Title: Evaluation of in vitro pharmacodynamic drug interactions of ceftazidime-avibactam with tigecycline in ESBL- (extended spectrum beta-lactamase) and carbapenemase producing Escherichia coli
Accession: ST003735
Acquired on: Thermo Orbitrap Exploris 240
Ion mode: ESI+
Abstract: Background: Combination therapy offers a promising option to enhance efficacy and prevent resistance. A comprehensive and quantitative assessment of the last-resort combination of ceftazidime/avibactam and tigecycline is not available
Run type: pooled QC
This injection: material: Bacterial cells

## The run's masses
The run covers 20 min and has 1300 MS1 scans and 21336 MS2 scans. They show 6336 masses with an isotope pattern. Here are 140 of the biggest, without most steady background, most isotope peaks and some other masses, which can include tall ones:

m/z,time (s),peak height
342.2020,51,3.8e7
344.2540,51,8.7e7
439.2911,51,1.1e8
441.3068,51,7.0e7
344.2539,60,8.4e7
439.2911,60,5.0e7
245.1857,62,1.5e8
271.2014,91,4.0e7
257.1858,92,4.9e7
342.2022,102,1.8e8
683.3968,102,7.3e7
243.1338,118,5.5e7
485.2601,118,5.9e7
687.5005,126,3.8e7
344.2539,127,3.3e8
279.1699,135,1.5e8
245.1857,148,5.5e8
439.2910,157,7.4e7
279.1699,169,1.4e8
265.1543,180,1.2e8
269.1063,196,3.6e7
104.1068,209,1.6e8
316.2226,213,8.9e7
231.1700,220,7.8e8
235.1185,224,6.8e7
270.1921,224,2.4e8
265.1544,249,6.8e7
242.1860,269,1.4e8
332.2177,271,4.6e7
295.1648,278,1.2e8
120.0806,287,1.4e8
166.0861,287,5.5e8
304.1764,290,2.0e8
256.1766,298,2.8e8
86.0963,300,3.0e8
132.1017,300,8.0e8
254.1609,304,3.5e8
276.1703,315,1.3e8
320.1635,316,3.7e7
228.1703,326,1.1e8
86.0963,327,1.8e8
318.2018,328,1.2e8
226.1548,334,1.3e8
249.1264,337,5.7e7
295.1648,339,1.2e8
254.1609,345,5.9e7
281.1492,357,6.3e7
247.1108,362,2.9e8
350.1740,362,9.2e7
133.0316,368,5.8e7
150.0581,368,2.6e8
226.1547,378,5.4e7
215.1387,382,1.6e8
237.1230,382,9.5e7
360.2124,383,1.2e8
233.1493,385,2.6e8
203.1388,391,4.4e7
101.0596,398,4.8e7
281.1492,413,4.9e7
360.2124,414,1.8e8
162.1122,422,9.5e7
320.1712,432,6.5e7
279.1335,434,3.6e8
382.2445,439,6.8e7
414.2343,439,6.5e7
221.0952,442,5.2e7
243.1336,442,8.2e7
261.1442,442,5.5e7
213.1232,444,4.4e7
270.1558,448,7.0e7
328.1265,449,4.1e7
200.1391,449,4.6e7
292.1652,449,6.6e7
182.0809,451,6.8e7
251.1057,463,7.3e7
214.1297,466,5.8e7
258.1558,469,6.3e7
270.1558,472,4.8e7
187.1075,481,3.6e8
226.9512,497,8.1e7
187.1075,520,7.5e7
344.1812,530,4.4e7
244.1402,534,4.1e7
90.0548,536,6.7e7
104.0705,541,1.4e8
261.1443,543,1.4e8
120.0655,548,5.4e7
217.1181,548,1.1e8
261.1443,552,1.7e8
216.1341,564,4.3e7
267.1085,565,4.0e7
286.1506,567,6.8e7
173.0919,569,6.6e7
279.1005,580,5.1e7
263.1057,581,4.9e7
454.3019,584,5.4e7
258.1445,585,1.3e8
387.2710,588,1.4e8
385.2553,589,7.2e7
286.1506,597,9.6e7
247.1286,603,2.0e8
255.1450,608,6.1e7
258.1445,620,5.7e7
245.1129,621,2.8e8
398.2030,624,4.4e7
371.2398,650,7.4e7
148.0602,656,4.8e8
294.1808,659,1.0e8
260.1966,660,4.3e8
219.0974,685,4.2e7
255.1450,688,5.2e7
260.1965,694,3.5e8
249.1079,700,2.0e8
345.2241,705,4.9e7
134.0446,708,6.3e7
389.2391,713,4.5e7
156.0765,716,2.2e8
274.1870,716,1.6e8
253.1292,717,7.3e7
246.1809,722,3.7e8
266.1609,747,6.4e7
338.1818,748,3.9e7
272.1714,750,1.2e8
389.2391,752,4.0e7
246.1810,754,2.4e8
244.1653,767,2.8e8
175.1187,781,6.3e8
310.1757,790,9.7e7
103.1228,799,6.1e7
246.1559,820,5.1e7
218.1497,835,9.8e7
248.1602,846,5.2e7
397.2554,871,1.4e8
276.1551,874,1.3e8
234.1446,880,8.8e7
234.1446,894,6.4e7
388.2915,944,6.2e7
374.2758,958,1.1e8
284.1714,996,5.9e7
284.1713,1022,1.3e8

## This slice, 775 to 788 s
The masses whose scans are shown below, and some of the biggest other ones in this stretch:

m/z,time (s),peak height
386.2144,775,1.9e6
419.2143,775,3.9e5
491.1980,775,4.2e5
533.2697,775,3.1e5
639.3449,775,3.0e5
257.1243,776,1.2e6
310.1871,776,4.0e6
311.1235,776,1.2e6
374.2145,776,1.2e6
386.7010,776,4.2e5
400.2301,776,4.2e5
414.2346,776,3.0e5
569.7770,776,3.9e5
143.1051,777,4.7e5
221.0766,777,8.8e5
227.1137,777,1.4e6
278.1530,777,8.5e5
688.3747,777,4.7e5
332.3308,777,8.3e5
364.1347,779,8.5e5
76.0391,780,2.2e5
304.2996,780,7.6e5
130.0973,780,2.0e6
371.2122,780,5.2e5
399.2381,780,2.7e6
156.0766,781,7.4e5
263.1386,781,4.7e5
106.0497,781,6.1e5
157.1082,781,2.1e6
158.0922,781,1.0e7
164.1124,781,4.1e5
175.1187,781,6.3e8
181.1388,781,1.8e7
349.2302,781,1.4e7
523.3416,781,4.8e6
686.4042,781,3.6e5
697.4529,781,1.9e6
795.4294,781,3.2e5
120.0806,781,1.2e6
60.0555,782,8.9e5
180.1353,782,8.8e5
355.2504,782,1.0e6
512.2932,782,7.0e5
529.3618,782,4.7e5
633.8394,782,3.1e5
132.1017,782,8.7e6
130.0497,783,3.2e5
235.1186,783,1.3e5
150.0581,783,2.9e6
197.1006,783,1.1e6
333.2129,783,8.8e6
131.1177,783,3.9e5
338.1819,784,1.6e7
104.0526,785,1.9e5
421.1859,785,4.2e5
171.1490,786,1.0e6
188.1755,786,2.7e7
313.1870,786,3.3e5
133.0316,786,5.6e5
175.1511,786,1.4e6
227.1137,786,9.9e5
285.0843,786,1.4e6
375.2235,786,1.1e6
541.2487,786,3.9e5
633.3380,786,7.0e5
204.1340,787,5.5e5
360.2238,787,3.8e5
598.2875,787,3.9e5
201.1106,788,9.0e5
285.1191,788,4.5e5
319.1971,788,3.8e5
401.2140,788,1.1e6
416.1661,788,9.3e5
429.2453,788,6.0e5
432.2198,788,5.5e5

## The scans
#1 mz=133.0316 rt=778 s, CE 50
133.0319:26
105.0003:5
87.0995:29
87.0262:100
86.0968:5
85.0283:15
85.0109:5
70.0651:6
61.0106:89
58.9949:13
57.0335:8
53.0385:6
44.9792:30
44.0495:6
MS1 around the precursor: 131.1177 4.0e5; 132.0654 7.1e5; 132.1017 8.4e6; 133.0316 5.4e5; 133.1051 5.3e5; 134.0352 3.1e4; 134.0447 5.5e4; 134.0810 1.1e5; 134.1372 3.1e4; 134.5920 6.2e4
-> Ion C5H9O2S+, likely [M+H]+ of C5H8O2S; structure open. Confidence 0.73. The spectrum may be mixed.
Candidates for C5H8O2S [M+H]+, with the chance of each: 3-methylsulfanyloxolan-2-one, CSC1CCOC1=O, p=19%; none of these, p=81%
Peaks: m/z 133.0319 precursor; m/z 105.0003 C3H5O2S+; m/z 87.0262 C4H7S+; m/z 85.0283 C4H5O2+; m/z 85.0109 C4H5S+; m/z 61.0106 C2H5S+; m/z 58.9949 C2H3S+; m/z 57.0335 C3H5O+; m/z 53.0385 C4H5+; m/z 44.9792 CHS+

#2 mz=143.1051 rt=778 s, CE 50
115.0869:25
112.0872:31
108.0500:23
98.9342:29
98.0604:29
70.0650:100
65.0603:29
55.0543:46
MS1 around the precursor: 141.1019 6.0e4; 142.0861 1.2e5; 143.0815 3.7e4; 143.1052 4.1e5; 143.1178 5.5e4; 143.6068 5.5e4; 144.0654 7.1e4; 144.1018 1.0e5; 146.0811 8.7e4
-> By mass alone: 115.0869 C5H11N2O+, 112.0872 C5H10N3+, 70.0650 C4H8N+, 55.0543 C4H7+.

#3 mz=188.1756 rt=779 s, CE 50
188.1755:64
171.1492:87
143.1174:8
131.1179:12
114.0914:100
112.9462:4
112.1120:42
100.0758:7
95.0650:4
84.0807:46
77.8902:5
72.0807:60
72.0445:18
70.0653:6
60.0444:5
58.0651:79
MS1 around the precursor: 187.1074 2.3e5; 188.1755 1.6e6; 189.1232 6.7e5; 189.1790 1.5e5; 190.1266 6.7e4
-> N8-Acetylspermidine, C9H21N3O, [M+H]+, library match (level 2). SMILES CC(O)=NCCCCNCCCN. (Carboximidic acids and derivatives).
Peaks: m/z 188.1755 precursor; m/z 171.1492 C9H19N2O+; m/z 143.1174 C7H15N2O+; m/z 131.1179 C6H15N2O+ from *NCCCCN=C(C)O; m/z 114.0914 C6H12NO+ from *CCCCN=C(C)O; m/z 112.1120 C7H14N+; m/z 100.0758 C5H10NO+ from *CCCN=C(C)O; m/z 84.0807 C5H10N+; m/z 72.0807 C4H10N+; m/z 72.0445 C3H6NO+; m/z 70.0653 C4H8N+; m/z 60.0444 C2H6NO+; m/z 58.0651 C3H8N+

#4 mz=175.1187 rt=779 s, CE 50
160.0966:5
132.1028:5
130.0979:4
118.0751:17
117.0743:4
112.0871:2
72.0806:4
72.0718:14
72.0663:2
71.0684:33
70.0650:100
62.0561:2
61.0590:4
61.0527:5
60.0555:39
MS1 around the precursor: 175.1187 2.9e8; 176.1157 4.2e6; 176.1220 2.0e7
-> The ion is C6H15N4O2+. Confidence 1.00. Likely class: Carboxylic acids and derivatives. Possibly formed in the source.
Peaks: m/z 70.0650 C4H8N+

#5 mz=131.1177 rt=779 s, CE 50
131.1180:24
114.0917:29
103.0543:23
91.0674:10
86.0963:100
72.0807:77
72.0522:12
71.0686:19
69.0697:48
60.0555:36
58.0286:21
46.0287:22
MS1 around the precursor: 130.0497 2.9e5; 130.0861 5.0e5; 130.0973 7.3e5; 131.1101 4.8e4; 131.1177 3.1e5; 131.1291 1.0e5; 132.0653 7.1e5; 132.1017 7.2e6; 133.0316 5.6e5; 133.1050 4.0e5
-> Ion C6H15N2O+, likely [M+H]+ of C6H14N2O; structure open. Confidence 0.96. Likely class: Carboxylic acids and derivatives.
Candidates for C6H14N2O [M+H]+, with the chance of each: N-(5-aminopentyl)formamide, NCCCCCNC=O, p=47%; N-(1-aminopentyl)formamide, CCCCC(N)NC=O, p=3%; none of these, p=50%
Peaks: m/z 131.1180 precursor; m/z 114.0917 C6H12NO+; m/z 86.0963 C5H12N+; m/z 72.0807 C4H10N+; m/z 69.0697 C5H9+; m/z 58.0286 C2H4NO+; m/z 46.0287 CH4NO+

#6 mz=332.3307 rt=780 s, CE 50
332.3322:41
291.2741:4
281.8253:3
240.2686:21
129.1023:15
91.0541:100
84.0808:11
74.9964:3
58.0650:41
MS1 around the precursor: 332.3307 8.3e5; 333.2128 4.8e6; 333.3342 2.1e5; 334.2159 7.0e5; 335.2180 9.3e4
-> Benzyl-dimethyl-tetradecylammonium, CCCCCCCCCCCCCC[N+](C)(C)Cc1ccccc1 or a close isomer (C23H42N, [M]+). Confidence 0.97. Likely class: Benzene and substituted derivatives.
Peaks: m/z 332.3322 precursor; m/z 240.2686 C16H34N+; m/z 91.0541 C7H7+; m/z 84.0808 C5H10N+; m/z 58.0650 C3H8N+

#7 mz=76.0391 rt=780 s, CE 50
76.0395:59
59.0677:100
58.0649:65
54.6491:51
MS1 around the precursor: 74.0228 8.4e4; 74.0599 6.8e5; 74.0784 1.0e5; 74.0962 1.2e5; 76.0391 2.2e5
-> Ion formula probably C2H6NO2+. Some main peaks are unassigned, so the spectrum may be mixed.

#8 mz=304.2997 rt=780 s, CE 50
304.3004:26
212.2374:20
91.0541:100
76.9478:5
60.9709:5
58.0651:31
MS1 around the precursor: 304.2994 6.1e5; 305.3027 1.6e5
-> The ion is C21H38N+. Confidence 1.00. Likely class: Benzene and substituted derivatives.
Peaks: m/z 304.3004 precursor; m/z 212.2374 C14H30N+; m/z 91.0541 C7H7+; m/z 58.0651 C3H8N+

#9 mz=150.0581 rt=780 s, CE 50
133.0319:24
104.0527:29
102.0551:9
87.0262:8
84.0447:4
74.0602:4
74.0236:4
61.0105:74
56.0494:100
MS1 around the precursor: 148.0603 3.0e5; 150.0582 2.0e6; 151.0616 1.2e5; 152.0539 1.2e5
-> [M+H]+, C5H11NO2S, CSCCC(N)C(=O)O, Methionine [level 2]. (Organic acids and derivatives / Carboxylic acids and derivatives).
Peaks: m/z 133.0319 C5H9O2S+; m/z 104.0527 C4H10NS+; m/z 102.0551 C4H8NO2+; m/z 87.0262 C4H7S+; m/z 84.0447 C4H6NO+; m/z 74.0602 C3H8NO+; m/z 74.0236 C2H4NO2+; m/z 61.0105 C2H5S+; m/z 56.0494 C3H6N+

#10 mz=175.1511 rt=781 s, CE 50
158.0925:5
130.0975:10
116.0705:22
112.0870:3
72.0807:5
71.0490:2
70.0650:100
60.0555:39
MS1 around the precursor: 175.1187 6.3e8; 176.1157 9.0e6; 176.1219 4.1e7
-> Not annotated. The spectrum may be mixed.

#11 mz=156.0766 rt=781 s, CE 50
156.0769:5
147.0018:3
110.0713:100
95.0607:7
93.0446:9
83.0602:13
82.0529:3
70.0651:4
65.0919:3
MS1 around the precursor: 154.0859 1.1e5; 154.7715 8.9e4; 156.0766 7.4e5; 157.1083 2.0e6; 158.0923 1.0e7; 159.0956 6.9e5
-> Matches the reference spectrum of histidine. Formula C6H9N3O2, ion [M+H]+, structure NC(Cc1cnc[nH]1)C(=O)O. (Carboxylic acids and derivatives).
Peaks: m/z 156.0769 precursor; m/z 110.0713 C5H8N3+ histidine immonium; m/z 95.0607 C5H7N2+; m/z 93.0446 C5H5N2+; m/z 83.0602 C4H7N2+ from *Cc1cnc[nH]1

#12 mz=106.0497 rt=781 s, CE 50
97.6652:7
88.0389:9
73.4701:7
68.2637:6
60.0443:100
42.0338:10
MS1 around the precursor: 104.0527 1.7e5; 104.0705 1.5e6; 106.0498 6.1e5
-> [M+H]+ of C3H7NO3, probably SERINE, NC(CO)C(=O)O. Confidence 0.72. Likely class: Carboxylic acids and derivatives.
Candidates for C3H7NO3 [M+H]+, with the chance of each: SERINE, NC(CO)C(=O)O, p=72%; none of these, p=28%
Peaks: m/z 88.0389 C3H6NO2+; m/z 60.0443 C2H6NO+; m/z 42.0338 C2H4N+

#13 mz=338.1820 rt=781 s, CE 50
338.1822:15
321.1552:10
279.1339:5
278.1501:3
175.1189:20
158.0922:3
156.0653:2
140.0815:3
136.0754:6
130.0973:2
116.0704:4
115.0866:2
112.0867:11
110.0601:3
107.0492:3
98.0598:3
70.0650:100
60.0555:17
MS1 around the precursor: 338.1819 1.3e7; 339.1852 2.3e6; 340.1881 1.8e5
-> The ion is C15H24N5O4+. Confidence 1.00. Likely class: Carboxylic acids and derivatives.
Peaks: m/z 338.1822 precursor; m/z 321.1552 C15H21N4O4+; m/z 279.1339 C14H19N2O4+; m/z 175.1189 C6H15N4O2+; m/z 136.0754 C8H10NO+; m/z 116.0704 C5H10NO2+; m/z 112.0867 C5H10N3+; m/z 70.0650 C4H8N+

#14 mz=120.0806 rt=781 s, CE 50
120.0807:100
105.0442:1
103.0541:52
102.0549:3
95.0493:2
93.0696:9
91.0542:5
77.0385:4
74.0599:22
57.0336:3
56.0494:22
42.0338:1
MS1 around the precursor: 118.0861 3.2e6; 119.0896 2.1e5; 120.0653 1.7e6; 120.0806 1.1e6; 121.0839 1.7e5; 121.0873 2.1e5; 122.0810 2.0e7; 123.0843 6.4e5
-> The ion is C8H10N+. Possibly formed in the source. Confidence 1.00.
Peaks: m/z 120.0807 precursor; m/z 103.0541 C8H7+; m/z 93.0696 C7H9+; m/z 91.0542 C7H7+; m/z 77.0385 C6H5+; m/z 56.0494 C3H6N+

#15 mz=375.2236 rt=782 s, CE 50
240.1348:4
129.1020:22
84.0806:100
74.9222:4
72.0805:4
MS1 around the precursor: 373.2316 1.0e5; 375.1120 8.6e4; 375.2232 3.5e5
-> Ion C16H31N4O6+, likely [M+H]+ of C16H30N4O6; structure open. Confidence 1.00.
Candidates for C16H30N4O6 [M+H]+, with the chance of each: Lys-Glu-Val, CC(C)C(NC(=O)C(CCC(=O)O)NC(=O)C(N)CCCCN)C(=O)O, p=49%; Glu-Lys-Val, CC(C)C(NC(=O)C(CCCCN)NC(=O)C(N)CCC(=O)O)C(=O)O, p=4%; none of these, p=47%
Peaks: m/z 240.1348 C11H18N3O3+; m/z 129.1020 C6H13N2O+; m/z 84.0806 C5H10N+

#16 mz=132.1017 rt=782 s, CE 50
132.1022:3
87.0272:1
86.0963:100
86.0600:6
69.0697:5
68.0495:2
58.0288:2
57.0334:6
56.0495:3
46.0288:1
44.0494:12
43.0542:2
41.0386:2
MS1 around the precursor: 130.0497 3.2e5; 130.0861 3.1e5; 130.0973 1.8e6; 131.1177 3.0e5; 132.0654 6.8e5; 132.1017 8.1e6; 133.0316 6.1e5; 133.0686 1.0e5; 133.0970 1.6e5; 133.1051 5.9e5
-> C6H13NO2, [M+H]+: Leucine or an isomer (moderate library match). CC(C)CC(N)C(=O)O Alternative with the same formula: Norleucine (CCCCC(N)C(=O)O). Belongs to Organic acids and derivatives / Carboxylic acids and derivatives.
Peaks: m/z 132.1022 precursor; m/z 86.0963 C5H12N+; m/z 69.0697 C5H9+; m/z 44.0494 C2H6N+; m/z 43.0542 C3H7+; m/z 41.0386 C3H5+

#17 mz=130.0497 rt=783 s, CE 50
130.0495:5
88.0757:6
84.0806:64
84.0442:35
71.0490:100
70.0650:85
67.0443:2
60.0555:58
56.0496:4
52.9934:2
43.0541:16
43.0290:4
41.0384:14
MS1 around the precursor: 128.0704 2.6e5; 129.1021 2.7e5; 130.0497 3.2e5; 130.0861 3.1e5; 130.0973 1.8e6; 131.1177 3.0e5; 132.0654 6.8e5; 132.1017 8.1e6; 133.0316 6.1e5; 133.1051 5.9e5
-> The ion is C5H8NO3+. Confidence 1.00. Likely class: Carboxylic acids and derivatives.
Candidates, with the chance of each: Pyroglutamic acid, O=C1CCC(C(=O)O)N1 as [M+H]+, p=41%; glutamic acid, NC(CCC(=O)O)C(=O)O as [M+H-H2O]+, p=13%; 4-Oxoproline, O=C1CNC(C(=O)O)C1 as [M+H]+, p=5%; none of these, p=41%
Peaks: m/z 130.0495 precursor; m/z 84.0442 C4H6NO+; m/z 71.0490 C4H7O+; m/z 43.0541 C3H7+; m/z 41.0384 C3H5+

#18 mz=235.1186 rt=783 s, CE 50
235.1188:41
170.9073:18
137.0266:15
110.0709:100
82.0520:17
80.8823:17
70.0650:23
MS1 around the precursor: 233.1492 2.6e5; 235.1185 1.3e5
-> Cyclo(his-pro), O=C1C(Cc2cnc[nH]2)N=C(O)C2CCCN12 or a close isomer (C11H14N4O2, [M+H]+). Confidence 0.90. Likely class: Carboxylic acids and derivatives.
Candidates for C11H14N4O2 [M+H]+, with the chance of each: Cyclo(his-pro), O=C1C(Cc2cnc[nH]2)N=C(O)C2CCCN12, p=46%; none of these, p=54%
Peaks: m/z 235.1188 precursor; m/z 110.0709 C5H8N3+; m/z 70.0650 C4H8N+

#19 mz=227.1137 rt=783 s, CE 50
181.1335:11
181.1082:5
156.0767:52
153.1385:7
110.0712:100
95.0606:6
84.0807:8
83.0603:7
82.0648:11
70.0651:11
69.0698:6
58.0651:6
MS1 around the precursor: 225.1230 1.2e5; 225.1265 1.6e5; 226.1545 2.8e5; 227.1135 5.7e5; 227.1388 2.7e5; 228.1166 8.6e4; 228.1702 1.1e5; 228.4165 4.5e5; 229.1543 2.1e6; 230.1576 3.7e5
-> Ion C9H15N4O3+, likely [M+H]+ of C9H14N4O3; structure open. Confidence 0.99. Likely class: Carboxylic acids and derivatives.
Candidates for C9H14N4O3 [M+H]+, with the chance of each: Alanylhistidine, CC(N)C(=O)NC(Cc1cnc[nH]1)C(=O)O, p=45%; Carnosine, NCCC(=O)NC(Cc1cnc[nH]1)C(=O)O, p=4%; none of these, p=51%
Peaks: m/z 181.1082 C8H13N4O+; m/z 156.0767 C6H10N3O2+; m/z 110.0712 C5H8N3+; m/z 95.0606 C5H7N2+; m/z 84.0807 C5H10N+; m/z 83.0603 C4H7N2+; m/z 82.0648 C5H8N+; m/z 70.0651 C4H8N+; m/z 69.0698 C5H9+; m/z 58.0651 C3H8N+

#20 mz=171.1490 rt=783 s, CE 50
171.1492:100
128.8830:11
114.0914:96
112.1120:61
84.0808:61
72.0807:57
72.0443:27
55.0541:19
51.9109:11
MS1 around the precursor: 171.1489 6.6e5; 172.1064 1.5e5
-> Ion C9H19N2O+, likely [M+H]+ of C9H18N2O; structure open. Confidence 0.97.
Peaks: m/z 171.1492 precursor; m/z 114.0914 C6H12NO+; m/z 112.1120 C7H14N+; m/z 84.0808 C5H10N+; m/z 72.0807 C4H10N+; m/z 72.0443 C3H6NO+; m/z 55.0541 C4H7+

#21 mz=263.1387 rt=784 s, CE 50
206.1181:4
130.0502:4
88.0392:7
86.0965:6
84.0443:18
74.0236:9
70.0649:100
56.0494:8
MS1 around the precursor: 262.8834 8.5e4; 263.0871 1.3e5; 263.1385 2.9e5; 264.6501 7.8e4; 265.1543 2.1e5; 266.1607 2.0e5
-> The ion is C14H19N2O3+. Confidence 0.99.
Peaks: m/z 88.0392 C3H6NO2+; m/z 86.0965 C5H12N+; m/z 84.0443 C4H6NO+; m/z 74.0236 C2H4NO2+; m/z 70.0649 C4H8N+; m/z 56.0494 C3H6N+

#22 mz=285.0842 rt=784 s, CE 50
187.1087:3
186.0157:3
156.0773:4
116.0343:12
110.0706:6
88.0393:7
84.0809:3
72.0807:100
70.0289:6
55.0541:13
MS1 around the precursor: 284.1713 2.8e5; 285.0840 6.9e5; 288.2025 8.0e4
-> Ion C8H18N2O7P+, likely [M+H]+ of C8H17N2O7P; structure open. Confidence 0.97. Likely class: Carboxylic acids and derivatives.
Candidates for C8H17N2O7P [M+H]+, with the chance of each: CC(C)C(N)C(=O)NC(COP(=O)(O)O)C(=O)O (in silico), p=22%; none of these, p=78%
Peaks: m/z 116.0343 C4H6NO3+; m/z 88.0393 C3H6NO2+; m/z 72.0807 C4H10N+; m/z 70.0289 C3H4NO+; m/z 55.0541 C4H7+

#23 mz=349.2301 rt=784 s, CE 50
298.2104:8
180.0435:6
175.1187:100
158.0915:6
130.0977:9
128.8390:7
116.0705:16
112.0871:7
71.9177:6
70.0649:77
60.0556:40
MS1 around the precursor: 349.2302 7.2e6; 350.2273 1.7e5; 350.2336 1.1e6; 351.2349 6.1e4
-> Comes out with scan 4, and the two masses fit one molecule, C6H14N4O2, as [M+H]+ there and [2M+H]+ here. So this ion is probably C12H29N8O4+.
Peaks: m/z 175.1187 C6H15N4O2+; m/z 158.0915 C6H12N3O2+; m/z 130.0977 C5H12N3O+; m/z 116.0705 C5H10NO2+; m/z 112.0871 C5H10N3+; m/z 70.0649 C4H8N+

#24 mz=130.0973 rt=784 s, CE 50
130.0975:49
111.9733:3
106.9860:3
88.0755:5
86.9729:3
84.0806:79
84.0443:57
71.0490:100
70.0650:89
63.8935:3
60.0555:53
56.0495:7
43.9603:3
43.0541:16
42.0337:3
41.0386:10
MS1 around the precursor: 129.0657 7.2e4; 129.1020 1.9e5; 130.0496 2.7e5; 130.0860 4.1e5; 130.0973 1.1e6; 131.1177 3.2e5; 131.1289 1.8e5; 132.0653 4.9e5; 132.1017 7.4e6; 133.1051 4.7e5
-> The ion is C5H12N3O+. Possibly formed in the source. Confidence 0.98.
Peaks: m/z 130.0975 precursor; m/z 88.0755 C4H10NO+; m/z 84.0443 C4H6NO+; m/z 71.0490 C4H7O+; m/z 70.0650 C4H8N+; m/z 56.0495 C3H6N+; m/z 43.0541 C3H7+; m/z 41.0386 C3H5+

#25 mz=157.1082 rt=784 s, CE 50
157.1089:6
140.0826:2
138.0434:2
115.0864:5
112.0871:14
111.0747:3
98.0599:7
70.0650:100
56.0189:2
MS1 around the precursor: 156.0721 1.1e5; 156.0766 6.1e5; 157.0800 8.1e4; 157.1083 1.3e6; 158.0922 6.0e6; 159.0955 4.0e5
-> The ion is C6H13N4O+. Confidence 1.00. Likely class: Carboxylic acids and derivatives.
Peaks: m/z 157.1089 precursor; m/z 115.0864 C5H11N2O+; m/z 112.0871 C5H10N3+; m/z 98.0599 C5H8NO+; m/z 70.0650 C4H8N+

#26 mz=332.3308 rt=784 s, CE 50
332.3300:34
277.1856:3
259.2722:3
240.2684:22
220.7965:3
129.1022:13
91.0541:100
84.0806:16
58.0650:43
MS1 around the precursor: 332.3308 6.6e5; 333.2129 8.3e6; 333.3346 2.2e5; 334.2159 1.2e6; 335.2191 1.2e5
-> The ion is C23H42N+. Confidence 1.00. Likely class: Benzene and substituted derivatives.
Peaks: m/z 332.3300 precursor; m/z 240.2684 C16H34N+; m/z 91.0541 C7H7+; m/z 84.0806 C5H10N+; m/z 58.0650 C3H8N+

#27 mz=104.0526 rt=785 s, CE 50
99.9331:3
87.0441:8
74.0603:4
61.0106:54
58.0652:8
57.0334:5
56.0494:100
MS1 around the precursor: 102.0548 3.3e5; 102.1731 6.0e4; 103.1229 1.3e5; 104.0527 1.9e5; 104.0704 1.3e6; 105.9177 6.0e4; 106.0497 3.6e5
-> The ion is C4H10NS+. Possibly formed in the source. Confidence 1.00.
Peaks: m/z 61.0106 C2H5S+; m/z 58.0652 C3H8N+; m/z 56.0494 C3H6N+

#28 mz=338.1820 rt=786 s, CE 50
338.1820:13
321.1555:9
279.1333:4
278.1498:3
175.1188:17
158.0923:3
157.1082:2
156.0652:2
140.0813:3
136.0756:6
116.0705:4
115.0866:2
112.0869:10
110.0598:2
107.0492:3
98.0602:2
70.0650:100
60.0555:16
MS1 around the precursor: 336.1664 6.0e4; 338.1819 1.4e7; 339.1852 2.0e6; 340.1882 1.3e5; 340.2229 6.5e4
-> Tentatively Arginyltyrosine, N=C(N)NCCCC(N)C(=O)NC(Cc1ccc(O)cc1)C(=O)O or a related isomer (C15H23N5O4, [M+H]+). Confidence 0.51. Likely class: Carboxylic acids and derivatives.
Candidates for C15H23N5O4 [M+H]+, with the chance of each: Arginyltyrosine, N=C(N)NCCCC(N)C(=O)NC(Cc1ccc(O)cc1)C(=O)O, p=18%; Kyotorphin, N=C(N)NCCCC(NC(=O)C(N)Cc1ccc(O)cc1)C(=O)O, p=10%; none of these, p=72%
Peaks: m/z 338.1820 precursor; m/z 321.1555 C15H21N4O4+; m/z 175.1188 C6H15N4O2+; m/z 136.0756 C8H10NO+; m/z 112.0869 C5H10N3+; m/z 70.0650 C4H8N+

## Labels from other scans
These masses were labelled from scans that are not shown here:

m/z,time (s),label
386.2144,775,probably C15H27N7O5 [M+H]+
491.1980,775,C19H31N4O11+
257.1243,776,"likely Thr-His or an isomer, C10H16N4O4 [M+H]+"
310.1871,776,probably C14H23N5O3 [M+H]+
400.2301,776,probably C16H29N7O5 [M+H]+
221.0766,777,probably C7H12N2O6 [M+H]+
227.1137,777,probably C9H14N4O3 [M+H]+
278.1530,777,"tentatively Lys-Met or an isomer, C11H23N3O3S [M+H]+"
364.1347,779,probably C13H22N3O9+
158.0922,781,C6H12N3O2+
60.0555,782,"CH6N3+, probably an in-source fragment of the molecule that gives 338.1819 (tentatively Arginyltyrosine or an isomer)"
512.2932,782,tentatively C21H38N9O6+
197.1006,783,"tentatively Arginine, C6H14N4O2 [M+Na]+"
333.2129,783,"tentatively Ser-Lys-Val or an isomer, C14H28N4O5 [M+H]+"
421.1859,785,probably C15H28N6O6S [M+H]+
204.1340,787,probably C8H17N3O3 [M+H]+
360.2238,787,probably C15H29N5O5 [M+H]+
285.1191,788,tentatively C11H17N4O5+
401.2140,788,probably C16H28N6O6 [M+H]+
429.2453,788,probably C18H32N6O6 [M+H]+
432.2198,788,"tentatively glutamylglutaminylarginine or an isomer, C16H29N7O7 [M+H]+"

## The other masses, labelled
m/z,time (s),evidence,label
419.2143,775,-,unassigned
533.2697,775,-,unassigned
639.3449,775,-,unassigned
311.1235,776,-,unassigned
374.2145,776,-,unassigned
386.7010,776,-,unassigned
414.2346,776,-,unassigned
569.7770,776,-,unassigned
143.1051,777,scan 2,unassigned
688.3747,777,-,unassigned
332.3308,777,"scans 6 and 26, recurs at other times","Benzyl-dimethyl-tetradecylammonium or an isomer, C23H42N [M]+, usually a lab contaminant (perhaps background, or a peak's tail)"
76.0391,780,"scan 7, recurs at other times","tentatively C2H6NO2+ (the spectrum may be mixed) (perhaps background, or a peak's tail)"
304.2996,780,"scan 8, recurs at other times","C21H38N+ (perhaps background, or a peak's tail)"
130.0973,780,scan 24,C5H12N3O+
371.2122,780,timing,probably [2M+Na]+ of the molecule that gives 197.1006 (tentatively Arginine)
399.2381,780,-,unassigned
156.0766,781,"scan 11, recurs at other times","putatively histidine, C6H9N3O2 [M+H]+ (perhaps background, or a peak's tail)"
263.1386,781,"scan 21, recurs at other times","C14H19N2O3+ (perhaps background, or a peak's tail)"
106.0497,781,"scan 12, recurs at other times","likely SERINE, C3H7NO3 [M+H]+ (perhaps background, or a peak's tail)"
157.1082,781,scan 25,C6H13N4O+
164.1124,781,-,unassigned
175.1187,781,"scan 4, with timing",probably [M+H]+ of the molecule that gives 197.1006 (tentatively Arginine)
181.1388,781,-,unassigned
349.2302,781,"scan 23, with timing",probably [2M+H]+ of the molecule that gives 197.1006 (tentatively Arginine)
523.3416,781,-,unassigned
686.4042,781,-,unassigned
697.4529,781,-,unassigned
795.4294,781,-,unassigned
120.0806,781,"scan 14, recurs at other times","C8H10N+ (perhaps background, or a peak's tail)"
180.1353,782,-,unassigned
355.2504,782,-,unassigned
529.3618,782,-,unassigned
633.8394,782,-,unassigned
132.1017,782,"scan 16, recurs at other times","tentatively Leucine or an isomer, C6H13NO2 [M+H]+ (perhaps background, or a peak's tail)"
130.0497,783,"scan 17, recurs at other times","C5H8NO3+ (perhaps background, or a peak's tail)"
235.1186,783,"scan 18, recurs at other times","Cyclo(his-pro) or an isomer, C11H14N4O2 [M+H]+ (perhaps background, or a peak's tail)"
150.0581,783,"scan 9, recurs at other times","putatively Methionine, C5H11NO2S [M+H]+ (perhaps background, or a peak's tail)"
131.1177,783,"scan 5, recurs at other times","probably C6H14N2O [M+H]+ (perhaps background, or a peak's tail)"
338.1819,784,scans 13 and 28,"tentatively Arginyltyrosine or an isomer, C15H23N5O4 [M+H]+"
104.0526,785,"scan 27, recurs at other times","C4H10NS+ (perhaps background, or a peak's tail)"
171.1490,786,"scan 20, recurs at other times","probably C9H18N2O [M+H]+ (perhaps background, or a peak's tail)"
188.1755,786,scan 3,"putatively N8-Acetylspermidine, C9H21N3O [M+H]+"
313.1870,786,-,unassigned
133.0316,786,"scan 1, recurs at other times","probably C5H8O2S [M+H]+ (the spectrum may be mixed) (perhaps background, or a peak's tail)"
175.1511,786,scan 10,unassigned
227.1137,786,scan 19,probably C9H14N4O3 [M+H]+
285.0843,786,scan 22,probably C8H17N2O7P [M+H]+
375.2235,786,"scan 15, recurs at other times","probably C16H30N4O6 [M+H]+ (perhaps background, or a peak's tail)"
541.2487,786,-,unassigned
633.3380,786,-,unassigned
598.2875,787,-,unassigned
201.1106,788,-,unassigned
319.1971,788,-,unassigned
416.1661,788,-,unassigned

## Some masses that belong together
- At 783 s, 4 masses probably come from one molecule, tentatively Arginine (C6H14N4O2): 197.1006 [M+Na]+, 175.1187 [M+H]+, 349.2302 [2M+H]+ and 371.2122 [2M+Na]+.
- At 784 s, 2 masses probably come from one molecule, tentatively Arginyltyrosine or an isomer (C15H23N5O4): 338.1819 [M+H]+ and 60.0555 fragment.